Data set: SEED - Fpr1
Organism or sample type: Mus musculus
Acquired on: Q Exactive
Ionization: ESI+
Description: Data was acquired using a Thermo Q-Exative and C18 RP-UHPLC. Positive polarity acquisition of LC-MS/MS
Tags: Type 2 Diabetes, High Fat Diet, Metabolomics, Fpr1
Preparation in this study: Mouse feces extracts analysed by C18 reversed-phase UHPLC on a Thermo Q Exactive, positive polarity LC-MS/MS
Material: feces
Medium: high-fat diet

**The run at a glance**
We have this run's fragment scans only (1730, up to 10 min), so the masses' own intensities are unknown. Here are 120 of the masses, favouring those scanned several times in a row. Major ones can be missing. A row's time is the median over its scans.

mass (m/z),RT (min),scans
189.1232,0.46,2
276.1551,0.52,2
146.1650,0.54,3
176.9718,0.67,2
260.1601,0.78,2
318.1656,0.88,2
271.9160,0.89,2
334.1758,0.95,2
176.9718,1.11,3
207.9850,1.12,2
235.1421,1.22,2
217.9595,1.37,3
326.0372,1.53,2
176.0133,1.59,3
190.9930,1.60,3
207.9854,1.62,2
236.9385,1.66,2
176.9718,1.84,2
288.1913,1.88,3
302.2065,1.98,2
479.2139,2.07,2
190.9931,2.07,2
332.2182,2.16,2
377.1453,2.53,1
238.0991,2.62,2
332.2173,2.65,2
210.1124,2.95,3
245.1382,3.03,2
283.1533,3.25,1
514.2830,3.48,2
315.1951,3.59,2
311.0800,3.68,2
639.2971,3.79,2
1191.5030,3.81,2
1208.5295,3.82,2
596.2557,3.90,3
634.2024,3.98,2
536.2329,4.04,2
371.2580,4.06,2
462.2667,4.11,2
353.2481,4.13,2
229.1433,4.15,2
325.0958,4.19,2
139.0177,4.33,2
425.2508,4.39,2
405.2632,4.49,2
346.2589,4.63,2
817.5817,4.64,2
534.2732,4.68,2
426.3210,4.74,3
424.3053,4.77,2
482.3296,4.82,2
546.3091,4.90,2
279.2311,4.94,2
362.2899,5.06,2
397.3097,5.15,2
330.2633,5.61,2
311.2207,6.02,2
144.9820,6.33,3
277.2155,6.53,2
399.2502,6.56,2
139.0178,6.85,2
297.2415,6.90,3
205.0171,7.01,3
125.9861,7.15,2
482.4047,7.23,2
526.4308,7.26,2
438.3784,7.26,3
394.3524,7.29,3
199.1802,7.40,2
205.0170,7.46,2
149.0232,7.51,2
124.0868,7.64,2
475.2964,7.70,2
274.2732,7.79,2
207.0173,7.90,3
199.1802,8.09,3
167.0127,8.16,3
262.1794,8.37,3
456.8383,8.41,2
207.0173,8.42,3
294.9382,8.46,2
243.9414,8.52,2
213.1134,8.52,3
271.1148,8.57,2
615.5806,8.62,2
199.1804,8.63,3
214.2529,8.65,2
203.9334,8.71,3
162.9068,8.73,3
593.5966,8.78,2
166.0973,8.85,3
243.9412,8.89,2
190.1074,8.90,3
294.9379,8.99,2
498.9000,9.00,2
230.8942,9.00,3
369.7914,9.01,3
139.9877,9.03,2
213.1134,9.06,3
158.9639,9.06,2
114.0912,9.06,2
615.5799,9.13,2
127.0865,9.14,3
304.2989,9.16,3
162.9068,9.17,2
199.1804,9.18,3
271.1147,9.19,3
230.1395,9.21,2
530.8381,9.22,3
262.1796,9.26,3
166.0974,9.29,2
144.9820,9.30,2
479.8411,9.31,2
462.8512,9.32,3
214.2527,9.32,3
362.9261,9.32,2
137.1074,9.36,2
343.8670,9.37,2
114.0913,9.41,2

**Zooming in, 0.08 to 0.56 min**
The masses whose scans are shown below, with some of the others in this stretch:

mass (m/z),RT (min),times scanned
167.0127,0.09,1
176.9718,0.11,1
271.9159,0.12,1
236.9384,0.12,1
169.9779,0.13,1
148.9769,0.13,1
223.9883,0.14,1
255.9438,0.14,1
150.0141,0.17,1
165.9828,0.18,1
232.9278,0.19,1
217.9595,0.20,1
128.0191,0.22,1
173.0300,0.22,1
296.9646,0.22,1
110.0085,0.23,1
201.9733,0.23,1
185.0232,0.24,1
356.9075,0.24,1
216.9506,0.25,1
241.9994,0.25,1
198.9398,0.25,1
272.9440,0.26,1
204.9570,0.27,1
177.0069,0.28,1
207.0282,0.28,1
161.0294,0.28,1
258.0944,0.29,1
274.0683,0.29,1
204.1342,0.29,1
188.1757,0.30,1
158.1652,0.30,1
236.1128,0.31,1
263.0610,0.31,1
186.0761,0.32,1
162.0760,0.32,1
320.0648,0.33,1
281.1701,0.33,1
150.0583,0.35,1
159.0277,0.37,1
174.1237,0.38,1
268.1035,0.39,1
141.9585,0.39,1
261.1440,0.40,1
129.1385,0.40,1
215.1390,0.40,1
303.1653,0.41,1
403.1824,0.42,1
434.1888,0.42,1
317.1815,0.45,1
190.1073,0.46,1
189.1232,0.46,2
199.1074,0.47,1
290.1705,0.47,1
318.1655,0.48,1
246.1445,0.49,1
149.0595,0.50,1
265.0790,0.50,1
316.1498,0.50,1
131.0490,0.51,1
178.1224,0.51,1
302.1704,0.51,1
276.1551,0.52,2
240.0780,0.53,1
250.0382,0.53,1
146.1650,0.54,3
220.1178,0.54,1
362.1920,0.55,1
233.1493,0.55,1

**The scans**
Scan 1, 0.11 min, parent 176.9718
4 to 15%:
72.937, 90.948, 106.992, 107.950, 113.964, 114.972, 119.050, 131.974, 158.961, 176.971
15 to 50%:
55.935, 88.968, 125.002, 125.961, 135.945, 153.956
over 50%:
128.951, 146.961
Likely inorganic or metal-containing ion. Confidence 0.80.

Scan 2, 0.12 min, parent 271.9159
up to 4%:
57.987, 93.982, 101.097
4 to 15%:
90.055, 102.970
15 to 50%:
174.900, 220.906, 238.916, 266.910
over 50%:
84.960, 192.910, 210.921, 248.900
Likely inorganic or metal-containing ion. Confidence 0.80.

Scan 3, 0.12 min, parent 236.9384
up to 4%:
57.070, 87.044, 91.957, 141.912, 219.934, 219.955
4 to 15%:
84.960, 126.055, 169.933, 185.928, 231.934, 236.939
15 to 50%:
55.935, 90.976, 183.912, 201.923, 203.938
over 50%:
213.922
Likely inorganic or metal-containing ion. Confidence 0.80.

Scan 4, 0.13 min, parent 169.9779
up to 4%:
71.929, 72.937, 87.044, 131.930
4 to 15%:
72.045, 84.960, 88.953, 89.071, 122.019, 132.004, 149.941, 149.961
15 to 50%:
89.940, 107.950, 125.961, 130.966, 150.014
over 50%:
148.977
Likely inorganic or metal-containing ion. Confidence 0.80.

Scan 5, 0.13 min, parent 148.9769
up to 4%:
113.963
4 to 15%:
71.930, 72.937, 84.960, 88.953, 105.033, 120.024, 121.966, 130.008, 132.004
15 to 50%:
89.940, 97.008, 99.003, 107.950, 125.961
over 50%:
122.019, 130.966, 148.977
Probably not a sample metabolite as such: iron adduct ion, FeC2H7NO3+. Confidence 0.97.

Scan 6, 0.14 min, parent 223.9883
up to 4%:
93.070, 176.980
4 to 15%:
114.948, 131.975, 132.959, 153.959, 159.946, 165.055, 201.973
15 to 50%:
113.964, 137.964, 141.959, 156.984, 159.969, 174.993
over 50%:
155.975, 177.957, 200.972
Likely inorganic or metal-containing ion. Confidence 0.80.

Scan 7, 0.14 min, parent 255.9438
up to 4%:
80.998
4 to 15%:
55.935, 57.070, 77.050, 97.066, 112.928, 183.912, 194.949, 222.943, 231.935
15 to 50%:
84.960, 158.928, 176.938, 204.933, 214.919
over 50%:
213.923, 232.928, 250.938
Likely inorganic or metal-containing ion. Confidence 0.80.

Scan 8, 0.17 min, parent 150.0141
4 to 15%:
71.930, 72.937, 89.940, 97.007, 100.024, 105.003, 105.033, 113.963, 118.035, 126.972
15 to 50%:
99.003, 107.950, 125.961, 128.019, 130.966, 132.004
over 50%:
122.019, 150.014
Mass differences fit H2O to 132.004, CO to 122.019. Formula: undetermined. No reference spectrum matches.

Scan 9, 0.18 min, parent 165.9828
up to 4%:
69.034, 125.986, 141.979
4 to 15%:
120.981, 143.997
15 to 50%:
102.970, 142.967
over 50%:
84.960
Likely inorganic or metal-containing ion. Confidence 0.80.

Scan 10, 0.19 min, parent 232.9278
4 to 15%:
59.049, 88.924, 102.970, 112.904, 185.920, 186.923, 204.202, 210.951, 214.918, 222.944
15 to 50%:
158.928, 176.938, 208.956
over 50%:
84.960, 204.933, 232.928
Likely inorganic or metal-containing ion. Confidence 0.80.

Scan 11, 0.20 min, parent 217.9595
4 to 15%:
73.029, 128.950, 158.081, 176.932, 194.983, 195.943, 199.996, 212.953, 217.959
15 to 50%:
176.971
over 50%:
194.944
Likely inorganic or metal-containing ion. Confidence 0.80.

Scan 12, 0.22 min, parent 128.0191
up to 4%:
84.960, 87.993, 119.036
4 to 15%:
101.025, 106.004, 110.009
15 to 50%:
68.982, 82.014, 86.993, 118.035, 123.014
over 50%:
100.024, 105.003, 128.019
Probably not a sample metabolite as such: magnesium adduct ion, MgC3H6NO3+. Confidence 0.73.

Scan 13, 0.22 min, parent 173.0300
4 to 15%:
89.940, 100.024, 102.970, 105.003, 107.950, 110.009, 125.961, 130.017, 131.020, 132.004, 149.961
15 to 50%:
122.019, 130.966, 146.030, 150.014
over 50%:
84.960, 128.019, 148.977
Likely inorganic or metal-containing ion. This scan alone may not settle the call. Confidence 0.78.

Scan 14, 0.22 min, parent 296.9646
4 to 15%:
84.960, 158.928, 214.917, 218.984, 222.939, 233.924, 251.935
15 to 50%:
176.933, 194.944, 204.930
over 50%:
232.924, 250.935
Likely inorganic or metal-containing ion. Confidence 0.80.

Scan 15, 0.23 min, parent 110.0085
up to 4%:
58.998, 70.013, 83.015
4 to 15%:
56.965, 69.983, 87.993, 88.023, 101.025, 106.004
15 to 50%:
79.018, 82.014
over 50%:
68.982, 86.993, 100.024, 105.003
Probably not a sample metabolite as such: magnesium adduct ion, MgC3H4NO2+. Confidence 0.97.

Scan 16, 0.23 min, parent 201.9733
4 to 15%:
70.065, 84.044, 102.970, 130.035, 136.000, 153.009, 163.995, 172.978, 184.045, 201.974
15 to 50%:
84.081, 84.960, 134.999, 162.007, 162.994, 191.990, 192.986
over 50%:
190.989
Probably not a sample metabolite as such: calcium adduct ion, CaC9H5NCl+. Confidence 0.64.

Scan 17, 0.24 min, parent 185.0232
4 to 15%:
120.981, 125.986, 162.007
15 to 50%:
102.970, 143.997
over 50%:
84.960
Probably not a sample metabolite as such: calcium adduct ion, CaC5H9N2O3+. Confidence 0.93.

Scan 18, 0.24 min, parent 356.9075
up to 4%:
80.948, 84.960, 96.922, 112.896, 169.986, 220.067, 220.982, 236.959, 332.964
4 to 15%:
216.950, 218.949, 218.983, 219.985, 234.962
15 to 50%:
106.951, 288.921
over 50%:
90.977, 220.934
Likely inorganic or metal-containing ion. Confidence 0.80.

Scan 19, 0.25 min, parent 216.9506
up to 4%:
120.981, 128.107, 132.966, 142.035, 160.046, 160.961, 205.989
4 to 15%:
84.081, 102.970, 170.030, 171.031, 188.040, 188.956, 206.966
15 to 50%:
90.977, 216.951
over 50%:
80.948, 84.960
Likely inorganic or metal-containing ion. Confidence 0.80.

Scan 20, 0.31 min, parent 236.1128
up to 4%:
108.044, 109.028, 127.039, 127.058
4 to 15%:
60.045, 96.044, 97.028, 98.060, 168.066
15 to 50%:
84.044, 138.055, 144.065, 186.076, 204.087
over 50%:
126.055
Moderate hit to Methyl 2-acetamido-2-deoxy-beta-D-glucopyranoside, COC1OC(CO)C(O)C(O)C1NC(C)=O; C9H17NO6 as [M+H]+. The formula is firmer than the structure.
Assigned peaks: m/z 84.044 C4H6NO+; m/z 96.044 C5H6NO+; m/z 126.055 C6H8NO2+; m/z 138.055 C7H8NO2+; m/z 144.065 C6H10NO3+; m/z 168.066 C8H10NO3+; m/z 186.076 C8H12NO4+; m/z 204.087 C8H14NO5+

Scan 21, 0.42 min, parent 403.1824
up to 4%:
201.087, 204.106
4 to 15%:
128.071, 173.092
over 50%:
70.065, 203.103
Ion C16H27N4O8+, likely [M+H]+ of C16H26N4O8; structure open. Confidence 0.99.
Assigned peaks: m/z 70.065 C4H8N+; m/z 128.071 C6H10NO2+; m/z 173.092 C7H13N2O3+; m/z 203.103 C8H15N2O4+

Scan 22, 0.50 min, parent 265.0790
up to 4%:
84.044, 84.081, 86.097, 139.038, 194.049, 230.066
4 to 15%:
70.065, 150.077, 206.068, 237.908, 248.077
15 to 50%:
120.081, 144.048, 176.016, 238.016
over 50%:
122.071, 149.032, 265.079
Likely Thymidine, Cc1cn(C2CC(O)C(CO)O2)c(=O)[nH]c1=O (C10H14N2O5, [M+Na]+). Confidence 0.71.
Assigned peaks: m/z 70.065 C4H8N+; m/z 120.081 C8H10N+; m/z 149.032 C5H6N2NaO2+; m/z 248.077 C10H13N2NaO4+•; m/z 265.079 C10H14N2NaO5+ precursor
Candidates for C10H14N2O5 [M+Na]+, with the chance of each: Thymidine, Cc1cn(C2CC(O)C(CO)O2)c(=O)[nH]c1=O, p=0.71; none of these, p=0.29

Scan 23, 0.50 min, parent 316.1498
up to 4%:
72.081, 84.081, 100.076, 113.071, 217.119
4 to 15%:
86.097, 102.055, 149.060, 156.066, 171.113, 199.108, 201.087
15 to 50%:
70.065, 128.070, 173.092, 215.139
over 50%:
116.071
Ion C13H22N3O6+, likely [M+H]+ of C13H21N3O6; structure open. Confidence 0.93.
Assigned peaks: m/z 70.065 C4H8N+; m/z 86.097 C5H12N+; m/z 102.055 C4H8NO2+; m/z 116.071 C5H10NO2+; m/z 128.070 C6H10NO2+; m/z 149.060 C9H9O2+; m/z 156.066 C7H10NO3+; m/z 171.113 C8H15N2O2+; m/z 173.092 C7H13N2O3+; m/z 199.108 C9H15N2O3+; m/z 201.087 C8H13N2O4+; m/z 215.139 C10H19N2O3+

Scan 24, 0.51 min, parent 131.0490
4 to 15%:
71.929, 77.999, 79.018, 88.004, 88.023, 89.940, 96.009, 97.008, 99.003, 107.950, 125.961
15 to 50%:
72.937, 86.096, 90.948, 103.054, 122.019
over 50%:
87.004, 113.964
Mass differences fit CO to 103.054. By mass alone: 103.054 C8H7+. Formula: undetermined. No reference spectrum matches.

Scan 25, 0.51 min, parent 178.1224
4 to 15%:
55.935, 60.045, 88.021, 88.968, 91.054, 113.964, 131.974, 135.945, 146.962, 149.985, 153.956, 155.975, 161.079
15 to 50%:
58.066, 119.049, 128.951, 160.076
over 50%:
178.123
Best ion formula, uncertain: C11H16NO+.

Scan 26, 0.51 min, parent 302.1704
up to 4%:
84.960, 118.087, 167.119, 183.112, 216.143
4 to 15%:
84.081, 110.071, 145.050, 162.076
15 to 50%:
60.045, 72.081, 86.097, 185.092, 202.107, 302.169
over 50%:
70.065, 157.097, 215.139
Likely Ser-Pro-Val, CC(C)C(NC(=O)C1CCCN1C(=O)C(N)CO)C(=O)O or a close isomer (C13H23N3O5, [M+H]+). Confidence 0.72.
Assigned peaks: m/z 60.045 C2H6NO+; m/z 70.065 C4H8N+; m/z 72.081 C4H10N+; m/z 84.081 C5H10N+; m/z 86.097 C5H12N+; m/z 110.071 C5H8N3+; m/z 145.050 C6H9O4+; m/z 157.097 C7H13N2O2+; m/z 162.076 C6H12NO4+; m/z 185.092 C8H13N2O3+; m/z 202.107 C9H16NO4+; m/z 215.139 C10H19N2O3+; m/z 302.169 C13H24N3O5+ precursor

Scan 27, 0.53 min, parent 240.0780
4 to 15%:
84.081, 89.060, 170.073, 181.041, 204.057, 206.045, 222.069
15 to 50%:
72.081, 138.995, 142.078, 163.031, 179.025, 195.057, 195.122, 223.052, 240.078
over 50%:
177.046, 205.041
[M+H]+ of C12H14ClNO2; best candidate, uncertain: Hydroxynorketamine, NC1(c2ccccc2Cl)CCCC(O)C1=O. Confidence 0.60.
Assigned peaks: m/z 72.081 C4H10N+; m/z 84.081 C5H10N+; m/z 138.995 C7H4ClO+; m/z 142.078 C11H10+•; m/z 163.031 C10H8Cl+; m/z 170.073 C9H13ClN+; m/z 177.046 C11H10Cl+; m/z 179.025 C10H8ClO+; m/z 181.041 C10H10ClO+; m/z 195.057 C11H12ClO+; m/z 204.057 C12H11ClN+; m/z 205.041 C12H10ClO+; m/z 222.069 C12H13ClNO+; m/z 223.052 C12H12ClO2+; m/z 240.078 C12H15ClNO2+ precursor
Candidates for C12H14ClNO2 [M+H]+, with the chance of each: Hydroxynorketamine, NC1(c2ccccc2Cl)CCCC(O)C1=O, p=0.60; none of these, p=0.40

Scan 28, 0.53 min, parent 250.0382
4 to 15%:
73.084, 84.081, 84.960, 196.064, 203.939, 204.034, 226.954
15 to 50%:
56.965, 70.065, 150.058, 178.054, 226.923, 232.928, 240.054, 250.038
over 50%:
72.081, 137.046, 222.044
Probably not a sample metabolite as such: calcium adduct ion, CaC10H12NO4+. This scan alone may not settle the call. Confidence 0.92.

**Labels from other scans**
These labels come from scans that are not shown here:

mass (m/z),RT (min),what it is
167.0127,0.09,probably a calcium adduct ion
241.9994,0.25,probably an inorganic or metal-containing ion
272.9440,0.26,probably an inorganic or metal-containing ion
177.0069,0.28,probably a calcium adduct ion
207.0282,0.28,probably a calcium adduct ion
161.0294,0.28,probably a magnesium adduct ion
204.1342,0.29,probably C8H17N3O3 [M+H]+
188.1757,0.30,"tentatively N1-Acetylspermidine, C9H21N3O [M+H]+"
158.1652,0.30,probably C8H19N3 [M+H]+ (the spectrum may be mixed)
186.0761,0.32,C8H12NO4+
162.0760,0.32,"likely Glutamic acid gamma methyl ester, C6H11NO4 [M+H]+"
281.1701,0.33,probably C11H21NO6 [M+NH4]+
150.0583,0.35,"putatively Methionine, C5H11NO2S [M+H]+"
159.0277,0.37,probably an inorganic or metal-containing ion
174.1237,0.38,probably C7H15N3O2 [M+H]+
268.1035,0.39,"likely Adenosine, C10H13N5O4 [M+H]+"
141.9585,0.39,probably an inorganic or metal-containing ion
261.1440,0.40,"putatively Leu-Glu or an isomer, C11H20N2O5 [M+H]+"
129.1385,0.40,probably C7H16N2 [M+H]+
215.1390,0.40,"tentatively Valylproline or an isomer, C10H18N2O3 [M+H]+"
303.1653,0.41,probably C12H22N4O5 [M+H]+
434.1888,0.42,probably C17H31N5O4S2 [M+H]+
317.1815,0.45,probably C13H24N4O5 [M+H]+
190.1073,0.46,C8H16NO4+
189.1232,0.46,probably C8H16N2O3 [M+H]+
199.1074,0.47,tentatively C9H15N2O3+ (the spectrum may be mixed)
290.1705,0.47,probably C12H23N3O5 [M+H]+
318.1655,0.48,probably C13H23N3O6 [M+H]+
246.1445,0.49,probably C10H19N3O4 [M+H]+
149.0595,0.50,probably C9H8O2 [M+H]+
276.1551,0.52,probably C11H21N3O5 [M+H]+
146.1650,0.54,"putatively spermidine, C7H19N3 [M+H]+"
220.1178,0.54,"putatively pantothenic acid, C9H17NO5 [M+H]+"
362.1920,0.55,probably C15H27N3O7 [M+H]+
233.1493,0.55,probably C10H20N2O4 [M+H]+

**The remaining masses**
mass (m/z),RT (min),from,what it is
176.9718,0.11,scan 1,probably an inorganic or metal-containing ion
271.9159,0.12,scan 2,probably an inorganic or metal-containing ion
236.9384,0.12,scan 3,probably an inorganic or metal-containing ion
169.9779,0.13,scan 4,probably an inorganic or metal-containing ion
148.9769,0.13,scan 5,probably an iron adduct ion
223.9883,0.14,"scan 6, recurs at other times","probably an inorganic or metal-containing ion (perhaps background, or a peak's tail)"
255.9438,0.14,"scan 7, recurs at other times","probably an inorganic or metal-containing ion (perhaps background, or a peak's tail)"
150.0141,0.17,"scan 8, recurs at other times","unknown (perhaps background, or a peak's tail)"
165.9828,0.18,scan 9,probably an inorganic or metal-containing ion
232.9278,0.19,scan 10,probably an inorganic or metal-containing ion
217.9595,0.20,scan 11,probably an inorganic or metal-containing ion
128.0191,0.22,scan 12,probably a magnesium adduct ion
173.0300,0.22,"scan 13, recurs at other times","probably an inorganic or metal-containing ion (perhaps background, or a peak's tail)"
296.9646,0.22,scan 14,probably an inorganic or metal-containing ion
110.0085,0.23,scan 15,probably a magnesium adduct ion
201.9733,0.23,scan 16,probably a calcium adduct ion
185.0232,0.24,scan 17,probably a calcium adduct ion
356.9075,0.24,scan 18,probably an inorganic or metal-containing ion
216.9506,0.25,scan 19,probably an inorganic or metal-containing ion
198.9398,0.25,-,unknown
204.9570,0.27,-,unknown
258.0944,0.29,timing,probably [M+Na]+ of the molecule that gives 236.1128 (C9H17NO6)
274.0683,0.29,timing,probably [M+K]+ of the molecule that gives 236.1128 (C9H17NO6)
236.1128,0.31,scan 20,"tentatively Methyl 2-acetamido-2-deoxy-beta-D-glucopyranoside or an isomer, C9H17NO6 [M+H]+"
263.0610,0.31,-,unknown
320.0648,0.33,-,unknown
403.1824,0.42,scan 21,probably C16H26N4O8 [M+H]+
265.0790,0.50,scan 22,"likely Thymidine, C10H14N2O5 [M+Na]+"
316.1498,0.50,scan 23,probably C13H21N3O6 [M+H]+
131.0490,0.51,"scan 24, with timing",probably [M+H-H2O]+ of the molecule that gives 149.0595 (C9H8O2)
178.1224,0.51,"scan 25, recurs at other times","tentatively C11H16NO+ (perhaps background, or a peak's tail)"
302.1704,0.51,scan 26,"likely Ser-Pro-Val or an isomer, C13H23N3O5 [M+H]+"
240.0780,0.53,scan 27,"tentatively Hydroxynorketamine, C12H14ClNO2 [M+H]+"
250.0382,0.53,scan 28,probably a calcium adduct ion

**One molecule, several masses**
- At 0.31 min, 3 masses probably come from one molecule, tentatively Methyl 2-acetamido-2-deoxy-beta-D-glucopyranoside or an isomer (C9H17NO6): 236.1128 [M+H]+, 258.0944 [M+Na]+ and 274.0683 [M+K]+.
- At 0.50 min, 2 masses probably come from one molecule, C9H8O2: 149.0595 [M+H]+ and 131.0490 [M+H-H2O]+.